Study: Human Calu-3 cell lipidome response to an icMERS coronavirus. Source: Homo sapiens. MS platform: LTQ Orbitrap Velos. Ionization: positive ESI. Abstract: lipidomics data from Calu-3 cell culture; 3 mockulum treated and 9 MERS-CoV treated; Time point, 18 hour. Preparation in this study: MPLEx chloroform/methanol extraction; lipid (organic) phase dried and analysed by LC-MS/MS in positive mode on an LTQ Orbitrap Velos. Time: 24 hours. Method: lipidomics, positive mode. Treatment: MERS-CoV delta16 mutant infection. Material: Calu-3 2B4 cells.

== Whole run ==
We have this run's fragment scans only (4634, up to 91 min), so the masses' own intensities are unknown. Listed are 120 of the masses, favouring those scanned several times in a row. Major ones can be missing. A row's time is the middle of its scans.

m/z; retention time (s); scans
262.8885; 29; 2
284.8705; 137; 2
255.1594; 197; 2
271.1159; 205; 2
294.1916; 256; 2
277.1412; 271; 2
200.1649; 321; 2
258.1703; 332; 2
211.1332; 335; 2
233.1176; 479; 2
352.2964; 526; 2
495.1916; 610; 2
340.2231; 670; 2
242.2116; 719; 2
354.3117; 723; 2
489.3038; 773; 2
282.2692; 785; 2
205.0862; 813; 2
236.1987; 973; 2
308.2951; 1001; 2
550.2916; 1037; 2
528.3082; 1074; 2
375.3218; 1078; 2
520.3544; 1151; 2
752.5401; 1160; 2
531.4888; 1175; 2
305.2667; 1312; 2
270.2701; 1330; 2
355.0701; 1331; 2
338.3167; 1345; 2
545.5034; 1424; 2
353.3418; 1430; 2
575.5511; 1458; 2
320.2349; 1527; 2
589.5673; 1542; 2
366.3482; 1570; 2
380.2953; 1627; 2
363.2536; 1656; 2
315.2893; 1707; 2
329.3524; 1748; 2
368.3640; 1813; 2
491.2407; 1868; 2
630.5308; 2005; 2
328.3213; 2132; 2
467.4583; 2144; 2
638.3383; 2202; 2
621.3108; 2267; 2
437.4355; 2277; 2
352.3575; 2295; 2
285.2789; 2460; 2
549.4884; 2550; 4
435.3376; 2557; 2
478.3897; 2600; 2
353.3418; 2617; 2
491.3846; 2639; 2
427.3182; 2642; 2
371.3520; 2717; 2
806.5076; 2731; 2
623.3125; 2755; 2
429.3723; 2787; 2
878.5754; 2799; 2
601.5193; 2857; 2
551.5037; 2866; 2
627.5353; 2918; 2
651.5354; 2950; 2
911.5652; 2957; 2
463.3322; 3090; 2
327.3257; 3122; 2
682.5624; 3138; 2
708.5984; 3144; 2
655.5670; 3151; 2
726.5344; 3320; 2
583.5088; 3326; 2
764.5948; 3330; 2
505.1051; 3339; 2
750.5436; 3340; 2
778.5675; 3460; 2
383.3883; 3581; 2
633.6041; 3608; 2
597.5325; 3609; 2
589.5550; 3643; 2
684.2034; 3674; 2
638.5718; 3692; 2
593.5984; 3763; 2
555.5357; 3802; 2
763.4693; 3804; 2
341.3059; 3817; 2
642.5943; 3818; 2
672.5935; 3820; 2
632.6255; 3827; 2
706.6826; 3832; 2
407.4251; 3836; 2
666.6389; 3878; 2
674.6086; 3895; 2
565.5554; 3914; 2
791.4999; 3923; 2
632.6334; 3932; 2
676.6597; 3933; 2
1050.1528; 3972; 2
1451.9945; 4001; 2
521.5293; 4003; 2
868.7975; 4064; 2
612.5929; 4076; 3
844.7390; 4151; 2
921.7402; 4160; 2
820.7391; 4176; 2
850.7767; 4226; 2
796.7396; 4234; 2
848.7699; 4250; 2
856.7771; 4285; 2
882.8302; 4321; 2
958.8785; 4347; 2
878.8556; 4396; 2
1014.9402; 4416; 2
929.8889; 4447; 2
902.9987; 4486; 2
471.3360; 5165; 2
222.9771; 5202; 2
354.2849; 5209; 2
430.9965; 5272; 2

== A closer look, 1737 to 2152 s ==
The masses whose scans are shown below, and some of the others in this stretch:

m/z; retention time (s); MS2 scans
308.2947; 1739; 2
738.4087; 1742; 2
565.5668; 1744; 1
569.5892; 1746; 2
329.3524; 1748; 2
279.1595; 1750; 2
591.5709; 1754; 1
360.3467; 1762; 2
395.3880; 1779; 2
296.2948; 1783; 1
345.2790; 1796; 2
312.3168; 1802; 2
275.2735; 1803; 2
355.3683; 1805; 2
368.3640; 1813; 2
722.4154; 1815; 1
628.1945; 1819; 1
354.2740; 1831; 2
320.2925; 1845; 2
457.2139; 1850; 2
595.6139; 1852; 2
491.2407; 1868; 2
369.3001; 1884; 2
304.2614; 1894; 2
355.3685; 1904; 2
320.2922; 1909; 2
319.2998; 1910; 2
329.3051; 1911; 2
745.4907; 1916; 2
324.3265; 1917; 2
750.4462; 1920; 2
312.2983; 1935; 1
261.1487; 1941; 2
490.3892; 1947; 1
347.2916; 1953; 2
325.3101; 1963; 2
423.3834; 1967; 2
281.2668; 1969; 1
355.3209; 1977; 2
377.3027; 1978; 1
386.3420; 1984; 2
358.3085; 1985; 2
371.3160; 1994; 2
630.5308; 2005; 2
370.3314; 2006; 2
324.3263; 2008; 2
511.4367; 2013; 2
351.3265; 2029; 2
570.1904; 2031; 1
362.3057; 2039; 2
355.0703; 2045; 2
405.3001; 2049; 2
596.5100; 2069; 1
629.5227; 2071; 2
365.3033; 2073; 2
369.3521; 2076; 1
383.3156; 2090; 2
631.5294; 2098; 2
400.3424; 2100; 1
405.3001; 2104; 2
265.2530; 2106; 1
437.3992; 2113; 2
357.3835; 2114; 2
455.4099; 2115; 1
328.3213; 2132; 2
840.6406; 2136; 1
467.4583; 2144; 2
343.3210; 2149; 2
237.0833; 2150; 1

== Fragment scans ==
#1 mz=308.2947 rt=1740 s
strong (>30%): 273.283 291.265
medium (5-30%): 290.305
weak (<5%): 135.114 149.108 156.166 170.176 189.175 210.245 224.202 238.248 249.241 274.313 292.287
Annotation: Best ion formula, uncertain: C20H38NO+.

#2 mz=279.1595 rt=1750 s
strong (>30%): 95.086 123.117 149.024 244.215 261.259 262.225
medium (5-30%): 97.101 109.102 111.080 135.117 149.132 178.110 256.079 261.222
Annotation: C16H23O4+; most likely C16H22O4 as [M+H]+. No structure assigned.

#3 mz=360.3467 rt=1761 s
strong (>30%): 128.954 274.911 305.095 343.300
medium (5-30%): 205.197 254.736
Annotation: Best ion formula, uncertain: C21H46NO3+. This scan alone may not settle the call.

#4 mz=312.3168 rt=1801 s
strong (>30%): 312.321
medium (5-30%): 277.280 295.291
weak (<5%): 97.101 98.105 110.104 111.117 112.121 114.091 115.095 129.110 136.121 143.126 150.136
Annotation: Neutral losses: NH3 to 295.291, H2O + NH3 to 277.280. Low-mass fragments fit 111.117 C8H15+, 97.101 C7H13+.

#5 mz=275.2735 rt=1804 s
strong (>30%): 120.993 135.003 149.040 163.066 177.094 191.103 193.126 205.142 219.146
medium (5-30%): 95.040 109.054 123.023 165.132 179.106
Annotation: Composition C20H35+; not identified further. This scan alone may not settle the call. Some main peaks are unassigned, so the spectrum may be mixed.

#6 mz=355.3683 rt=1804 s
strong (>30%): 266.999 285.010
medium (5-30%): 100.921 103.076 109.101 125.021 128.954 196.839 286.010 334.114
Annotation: Reads as siloxane background ion.

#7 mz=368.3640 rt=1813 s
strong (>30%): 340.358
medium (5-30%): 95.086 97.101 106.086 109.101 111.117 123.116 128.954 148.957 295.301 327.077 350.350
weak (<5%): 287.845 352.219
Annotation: Formula candidates: C22H46N3O+ 0.28. Low-mass fragments fit 111.117 C8H15+, 109.101 C8H13+, 106.086 C4H12NO2+, 97.101 C7H13+, 95.086 C7H11+.

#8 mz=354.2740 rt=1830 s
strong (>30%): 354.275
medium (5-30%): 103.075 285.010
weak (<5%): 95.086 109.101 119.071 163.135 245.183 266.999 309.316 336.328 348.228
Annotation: Low-mass fragments fit 119.071 C5H11O3+, 103.075 C5H11O2+.

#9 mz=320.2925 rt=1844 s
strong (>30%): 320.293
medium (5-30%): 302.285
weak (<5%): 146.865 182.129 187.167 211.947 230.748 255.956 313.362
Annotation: Best ion formula, uncertain: C19H39NNaO+. This ion alone may not settle the call.

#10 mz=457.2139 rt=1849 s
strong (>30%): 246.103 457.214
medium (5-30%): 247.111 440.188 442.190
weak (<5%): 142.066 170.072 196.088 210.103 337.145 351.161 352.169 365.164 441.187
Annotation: Tentatively Sudan Black B, CC1(C)Nc2cccc3c(N=Nc4ccc(N=Nc5ccccc5)c5ccccc45)ccc(c23)N1 (C29H24N6, [M+H]+).
Peak formulas, by exact mass: m/z 457.214 C29H25N6+ precursor | m/z 442.190 C28H22N6+• | m/z 440.188 C29H22N5+ (loss of NH3) | m/z 247.111 C16H13N3+• | m/z 246.103 C16H12N3+
Structure candidates for C29H24N6 [M+H]+, most likely first: Sudan Black B, CC1(C)Nc2cccc3c(N=Nc4ccc(N=Nc5ccccc5)c5ccccc45)ccc(c23)N1, p=0.68 | CC1(C)Nc2cccc3ccc(N=Nc4ccc(N=Nc5ccccc5)c5ccccc45)c(c23)N1, p=0.08 | none of these, p=0.24

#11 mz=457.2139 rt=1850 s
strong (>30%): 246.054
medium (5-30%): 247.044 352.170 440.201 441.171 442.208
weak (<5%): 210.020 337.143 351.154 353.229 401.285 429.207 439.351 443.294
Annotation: Best ion formula, uncertain: C29H25N6+. This scan alone may not settle the call.

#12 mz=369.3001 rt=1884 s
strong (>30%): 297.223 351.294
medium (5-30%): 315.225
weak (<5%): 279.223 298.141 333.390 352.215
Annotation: Best ion formula, uncertain: C22H41O4+. Some main peaks are unassigned, so the spectrum may be mixed.

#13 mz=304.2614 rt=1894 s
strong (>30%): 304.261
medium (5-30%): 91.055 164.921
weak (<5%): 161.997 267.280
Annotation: Composition C18H35NNaO+; not identified further. This ion alone may not settle the call.

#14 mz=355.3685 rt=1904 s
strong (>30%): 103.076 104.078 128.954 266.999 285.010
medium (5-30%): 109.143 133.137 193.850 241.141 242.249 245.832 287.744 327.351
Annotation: Reads as siloxane background ion.

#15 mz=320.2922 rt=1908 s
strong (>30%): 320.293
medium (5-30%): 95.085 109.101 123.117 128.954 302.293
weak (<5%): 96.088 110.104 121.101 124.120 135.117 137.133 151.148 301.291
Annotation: Best ion formula, uncertain: C19H39NNaO+. This ion alone may not settle the call.
Peak formulas, by exact mass: m/z 320.293 C19H39NNaO+ precursor | m/z 151.148 C11H19+ | m/z 137.133 C10H17+ | m/z 135.117 C10H15+ | m/z 123.117 C9H15+ | m/z 121.101 C9H13+ | m/z 109.101 C8H13+ | m/z 95.085 C7H11+

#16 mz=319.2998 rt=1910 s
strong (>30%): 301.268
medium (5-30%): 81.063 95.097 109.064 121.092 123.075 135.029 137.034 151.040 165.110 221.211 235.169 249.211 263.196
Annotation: Best ion formula, uncertain: C22H39O+. This scan alone may not settle the call. Some main peaks are unassigned, so the spectrum may be mixed.

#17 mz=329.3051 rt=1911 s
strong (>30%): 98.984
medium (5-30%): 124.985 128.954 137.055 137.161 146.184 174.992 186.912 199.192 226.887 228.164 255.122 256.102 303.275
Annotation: Composition C20H41O3+; not identified further. This scan alone may not settle the call.

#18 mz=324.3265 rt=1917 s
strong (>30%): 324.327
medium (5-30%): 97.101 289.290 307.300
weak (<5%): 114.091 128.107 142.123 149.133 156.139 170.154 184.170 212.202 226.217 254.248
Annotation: Probably FA 21:1 amide, C21H41NO, as [M+H]+.
Peak formulas, by exact mass: m/z 324.327 C21H42NO+ precursor | m/z 307.300 C21H39O+ (loss of NH3) | m/z 289.290 C21H37+ (loss of H2O + NH3) | m/z 254.248 C16H32NO+ (loss of C5H10) | m/z 226.217 C14H28NO+ (loss of C7H14) | m/z 212.202 C13H26NO+ | m/z 184.170 C11H22NO+ | m/z 170.154 C10H20NO+ | m/z 156.139 C9H18NO+ | m/z 149.133 C11H17+ | m/z 142.123 C8H16NO+ | m/z 128.107 C7H14NO+ | m/z 114.091 C6H12NO+ | m/z 97.101 C7H13+

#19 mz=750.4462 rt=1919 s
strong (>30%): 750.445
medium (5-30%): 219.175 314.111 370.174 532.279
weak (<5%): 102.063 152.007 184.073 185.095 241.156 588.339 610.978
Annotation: C44H61N3NaO6+; most likely C44H61N3O6 as [M+Na]+. No structure assigned.
Peak formulas, by exact mass: m/z 750.445 C44H61N3NaO6+ precursor | m/z 532.279 C29H39N3NaO5+ | m/z 370.174 C18H25N3NaO4+ | m/z 314.111 C14H17N3NaO4+ | m/z 241.156 C15H22NaO+ | m/z 219.175 C15H23O+ | m/z 185.095 C11H14NaO+ | m/z 152.007 C3H3N3NaO3+
Structure candidates for C44H61N3O6 [M+Na]+, most likely first: CC(C)(C)c1cc(Cn2c(=O)n(Cc3cc(C(C)(C)C)c(O)c(C(C)(C)C)c3)c(=O)n(Cc3cc(C(C)(C)C)c(O)c(C(C)(C)C)c3)c2=O)ccc1O, p=0.24 | CCCCc1cc(O)ccc1Cn1c(=O)n(Cc2cc(CCCC)c(O)c(CCCC)c2)c(=O)n(Cc2cc(CCCC)c(O)c(CCCC)c2)c1=O, p=0.03 | none of these, p=0.73

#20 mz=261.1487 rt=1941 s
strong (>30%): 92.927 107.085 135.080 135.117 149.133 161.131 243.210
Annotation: Best ion formula, uncertain: C16H21O3+.
Peak formulas, by exact mass: m/z 149.133 C11H17+ | m/z 135.117 C10H15+ | m/z 135.080 C9H11O+ | m/z 107.085 C8H11+

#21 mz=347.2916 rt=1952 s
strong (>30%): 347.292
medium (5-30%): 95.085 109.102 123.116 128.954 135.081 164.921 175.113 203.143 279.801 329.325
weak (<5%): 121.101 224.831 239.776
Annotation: Composition C21H40NaO2+; not identified further. This ion alone may not settle the call.

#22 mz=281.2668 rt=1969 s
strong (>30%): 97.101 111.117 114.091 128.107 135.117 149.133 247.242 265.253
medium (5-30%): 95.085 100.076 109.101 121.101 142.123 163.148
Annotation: No confident match or formula.

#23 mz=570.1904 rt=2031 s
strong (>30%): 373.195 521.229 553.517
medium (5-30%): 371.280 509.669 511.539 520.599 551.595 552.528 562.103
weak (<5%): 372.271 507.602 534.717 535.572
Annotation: Best ion formula, uncertain: C28H32N3O8S+. Some main peaks are unassigned, so the spectrum may be mixed.

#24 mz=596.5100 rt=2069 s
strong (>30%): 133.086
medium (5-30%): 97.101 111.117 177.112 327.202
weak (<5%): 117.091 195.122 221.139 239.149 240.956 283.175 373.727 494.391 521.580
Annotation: [M+NH4]+ of C32H66O8; a weak lead is CCCCCCCCCCCCCCCCCCOCCOCCOCCOCCOCCOCCOCCO or something close to it.
Peak formulas, by exact mass: m/z 327.202 C14H31O8+ | m/z 283.175 C12H27O7+ | m/z 117.091 C6H13O2+ | m/z 111.117 C8H15+ | m/z 97.101 C7H13+

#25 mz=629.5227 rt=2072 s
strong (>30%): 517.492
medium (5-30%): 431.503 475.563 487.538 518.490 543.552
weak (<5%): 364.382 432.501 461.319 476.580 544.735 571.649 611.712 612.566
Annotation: Reads as inorganic or metal-containing ion.

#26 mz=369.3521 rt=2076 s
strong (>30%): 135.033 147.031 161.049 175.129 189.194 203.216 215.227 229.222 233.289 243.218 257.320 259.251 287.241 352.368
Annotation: Composition C27H45+; not identified further. This scan alone may not settle the call. Some main peaks are unassigned, so the spectrum may be mixed.

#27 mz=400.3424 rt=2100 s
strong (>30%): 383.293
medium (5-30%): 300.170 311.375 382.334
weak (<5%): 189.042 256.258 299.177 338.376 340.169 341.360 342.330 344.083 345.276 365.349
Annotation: Best ion formula, uncertain: C23H46NO4+. Some main peaks are unassigned, so the spectrum may be mixed.

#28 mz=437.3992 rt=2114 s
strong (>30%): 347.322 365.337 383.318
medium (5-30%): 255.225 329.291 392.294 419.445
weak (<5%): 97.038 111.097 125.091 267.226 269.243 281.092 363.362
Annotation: Best ion formula, uncertain: C28H53O3+. This scan alone may not settle the call. Some main peaks are unassigned, so the spectrum may be mixed.

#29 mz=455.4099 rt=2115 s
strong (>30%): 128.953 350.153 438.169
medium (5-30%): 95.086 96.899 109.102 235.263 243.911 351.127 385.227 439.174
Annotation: Best ion formula, uncertain: C28H55O4+. This ion alone may not settle the call.

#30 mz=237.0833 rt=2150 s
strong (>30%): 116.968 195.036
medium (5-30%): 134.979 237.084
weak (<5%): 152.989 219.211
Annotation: Reads as inorganic or metal-containing ion.

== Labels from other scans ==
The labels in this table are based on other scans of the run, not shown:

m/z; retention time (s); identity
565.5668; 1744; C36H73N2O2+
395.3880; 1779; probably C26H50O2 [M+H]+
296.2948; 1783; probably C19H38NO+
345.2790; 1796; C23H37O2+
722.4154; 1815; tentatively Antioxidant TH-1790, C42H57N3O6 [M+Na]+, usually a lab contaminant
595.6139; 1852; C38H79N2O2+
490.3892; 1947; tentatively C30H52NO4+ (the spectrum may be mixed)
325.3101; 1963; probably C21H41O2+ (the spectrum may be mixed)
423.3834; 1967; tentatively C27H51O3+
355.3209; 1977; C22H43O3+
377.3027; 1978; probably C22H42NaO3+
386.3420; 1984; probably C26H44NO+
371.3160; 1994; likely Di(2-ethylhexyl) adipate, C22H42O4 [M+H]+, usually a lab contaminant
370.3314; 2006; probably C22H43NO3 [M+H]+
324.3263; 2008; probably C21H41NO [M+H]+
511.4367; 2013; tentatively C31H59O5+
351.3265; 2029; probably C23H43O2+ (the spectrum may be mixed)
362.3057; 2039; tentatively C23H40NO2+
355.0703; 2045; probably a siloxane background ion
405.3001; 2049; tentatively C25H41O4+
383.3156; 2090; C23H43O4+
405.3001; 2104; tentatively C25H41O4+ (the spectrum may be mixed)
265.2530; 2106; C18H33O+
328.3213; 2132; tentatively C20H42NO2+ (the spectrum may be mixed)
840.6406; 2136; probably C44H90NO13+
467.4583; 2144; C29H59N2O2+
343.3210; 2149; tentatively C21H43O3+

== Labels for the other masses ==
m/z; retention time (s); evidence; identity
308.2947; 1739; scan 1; tentatively C20H38NO+
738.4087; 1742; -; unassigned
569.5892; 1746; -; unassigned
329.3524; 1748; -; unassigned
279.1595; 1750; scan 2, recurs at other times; probably C16H22O4 [M+H]+ (perhaps background, or a peak's tail)
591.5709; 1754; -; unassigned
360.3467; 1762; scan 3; tentatively C21H46NO3+
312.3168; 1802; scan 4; unassigned
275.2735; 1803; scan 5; probably C20H35+ (the spectrum may be mixed)
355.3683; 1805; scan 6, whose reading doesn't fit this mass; unassigned
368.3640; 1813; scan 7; unassigned
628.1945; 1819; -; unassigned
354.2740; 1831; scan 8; unassigned
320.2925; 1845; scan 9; tentatively C19H39NNaO+
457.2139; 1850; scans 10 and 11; tentatively Sudan Black B, C29H24N6 [M+H]+, usually a lab contaminant
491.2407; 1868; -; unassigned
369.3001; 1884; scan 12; tentatively C22H41O4+ (the spectrum may be mixed)
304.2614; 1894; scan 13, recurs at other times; probably C18H35NNaO+ (perhaps background, or a peak's tail)
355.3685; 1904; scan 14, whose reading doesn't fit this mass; unassigned
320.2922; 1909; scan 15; tentatively C19H39NNaO+
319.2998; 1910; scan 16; tentatively C22H39O+ (the spectrum may be mixed)
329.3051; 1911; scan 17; probably C20H41O3+
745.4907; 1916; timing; probably [M+NH4]+ of the molecule that gives 750.4462 (C44H61N3O6)
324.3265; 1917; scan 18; likely FA 21:1 amide, C21H41NO [M+H]+, usually a lab contaminant
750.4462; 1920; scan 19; probably C44H61N3O6 [M+Na]+
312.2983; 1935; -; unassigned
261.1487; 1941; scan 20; tentatively C16H21O3+
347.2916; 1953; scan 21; probably C21H40NaO2+
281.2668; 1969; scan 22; unassigned
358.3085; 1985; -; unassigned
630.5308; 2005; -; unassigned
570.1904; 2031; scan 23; tentatively C28H32N3O8S+ (the spectrum may be mixed)
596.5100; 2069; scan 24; tentatively CCCCCCCCCCCCCCCCCCOCCOCCOCCOCCOCCOCCOCCO or an isomer, C32H66O8 [M+NH4]+, usually a lab contaminant
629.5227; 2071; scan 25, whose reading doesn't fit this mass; unassigned
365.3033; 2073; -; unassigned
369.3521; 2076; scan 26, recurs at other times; probably C27H45+ (the spectrum may be mixed) (perhaps background, or a peak's tail)
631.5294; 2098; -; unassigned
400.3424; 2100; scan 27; tentatively C23H46NO4+ (the spectrum may be mixed)
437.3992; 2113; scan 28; tentatively C28H53O3+ (the spectrum may be mixed)
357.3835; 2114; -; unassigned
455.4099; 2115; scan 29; tentatively C28H55O4+
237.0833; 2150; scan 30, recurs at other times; probably an inorganic or metal-containing ion (perhaps background, or a peak's tail)

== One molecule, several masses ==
- At 1920 s, 2 masses probably come from one molecule, C44H61N3O6: 750.4462 [M+Na]+ and 745.4907 [M+NH4]+.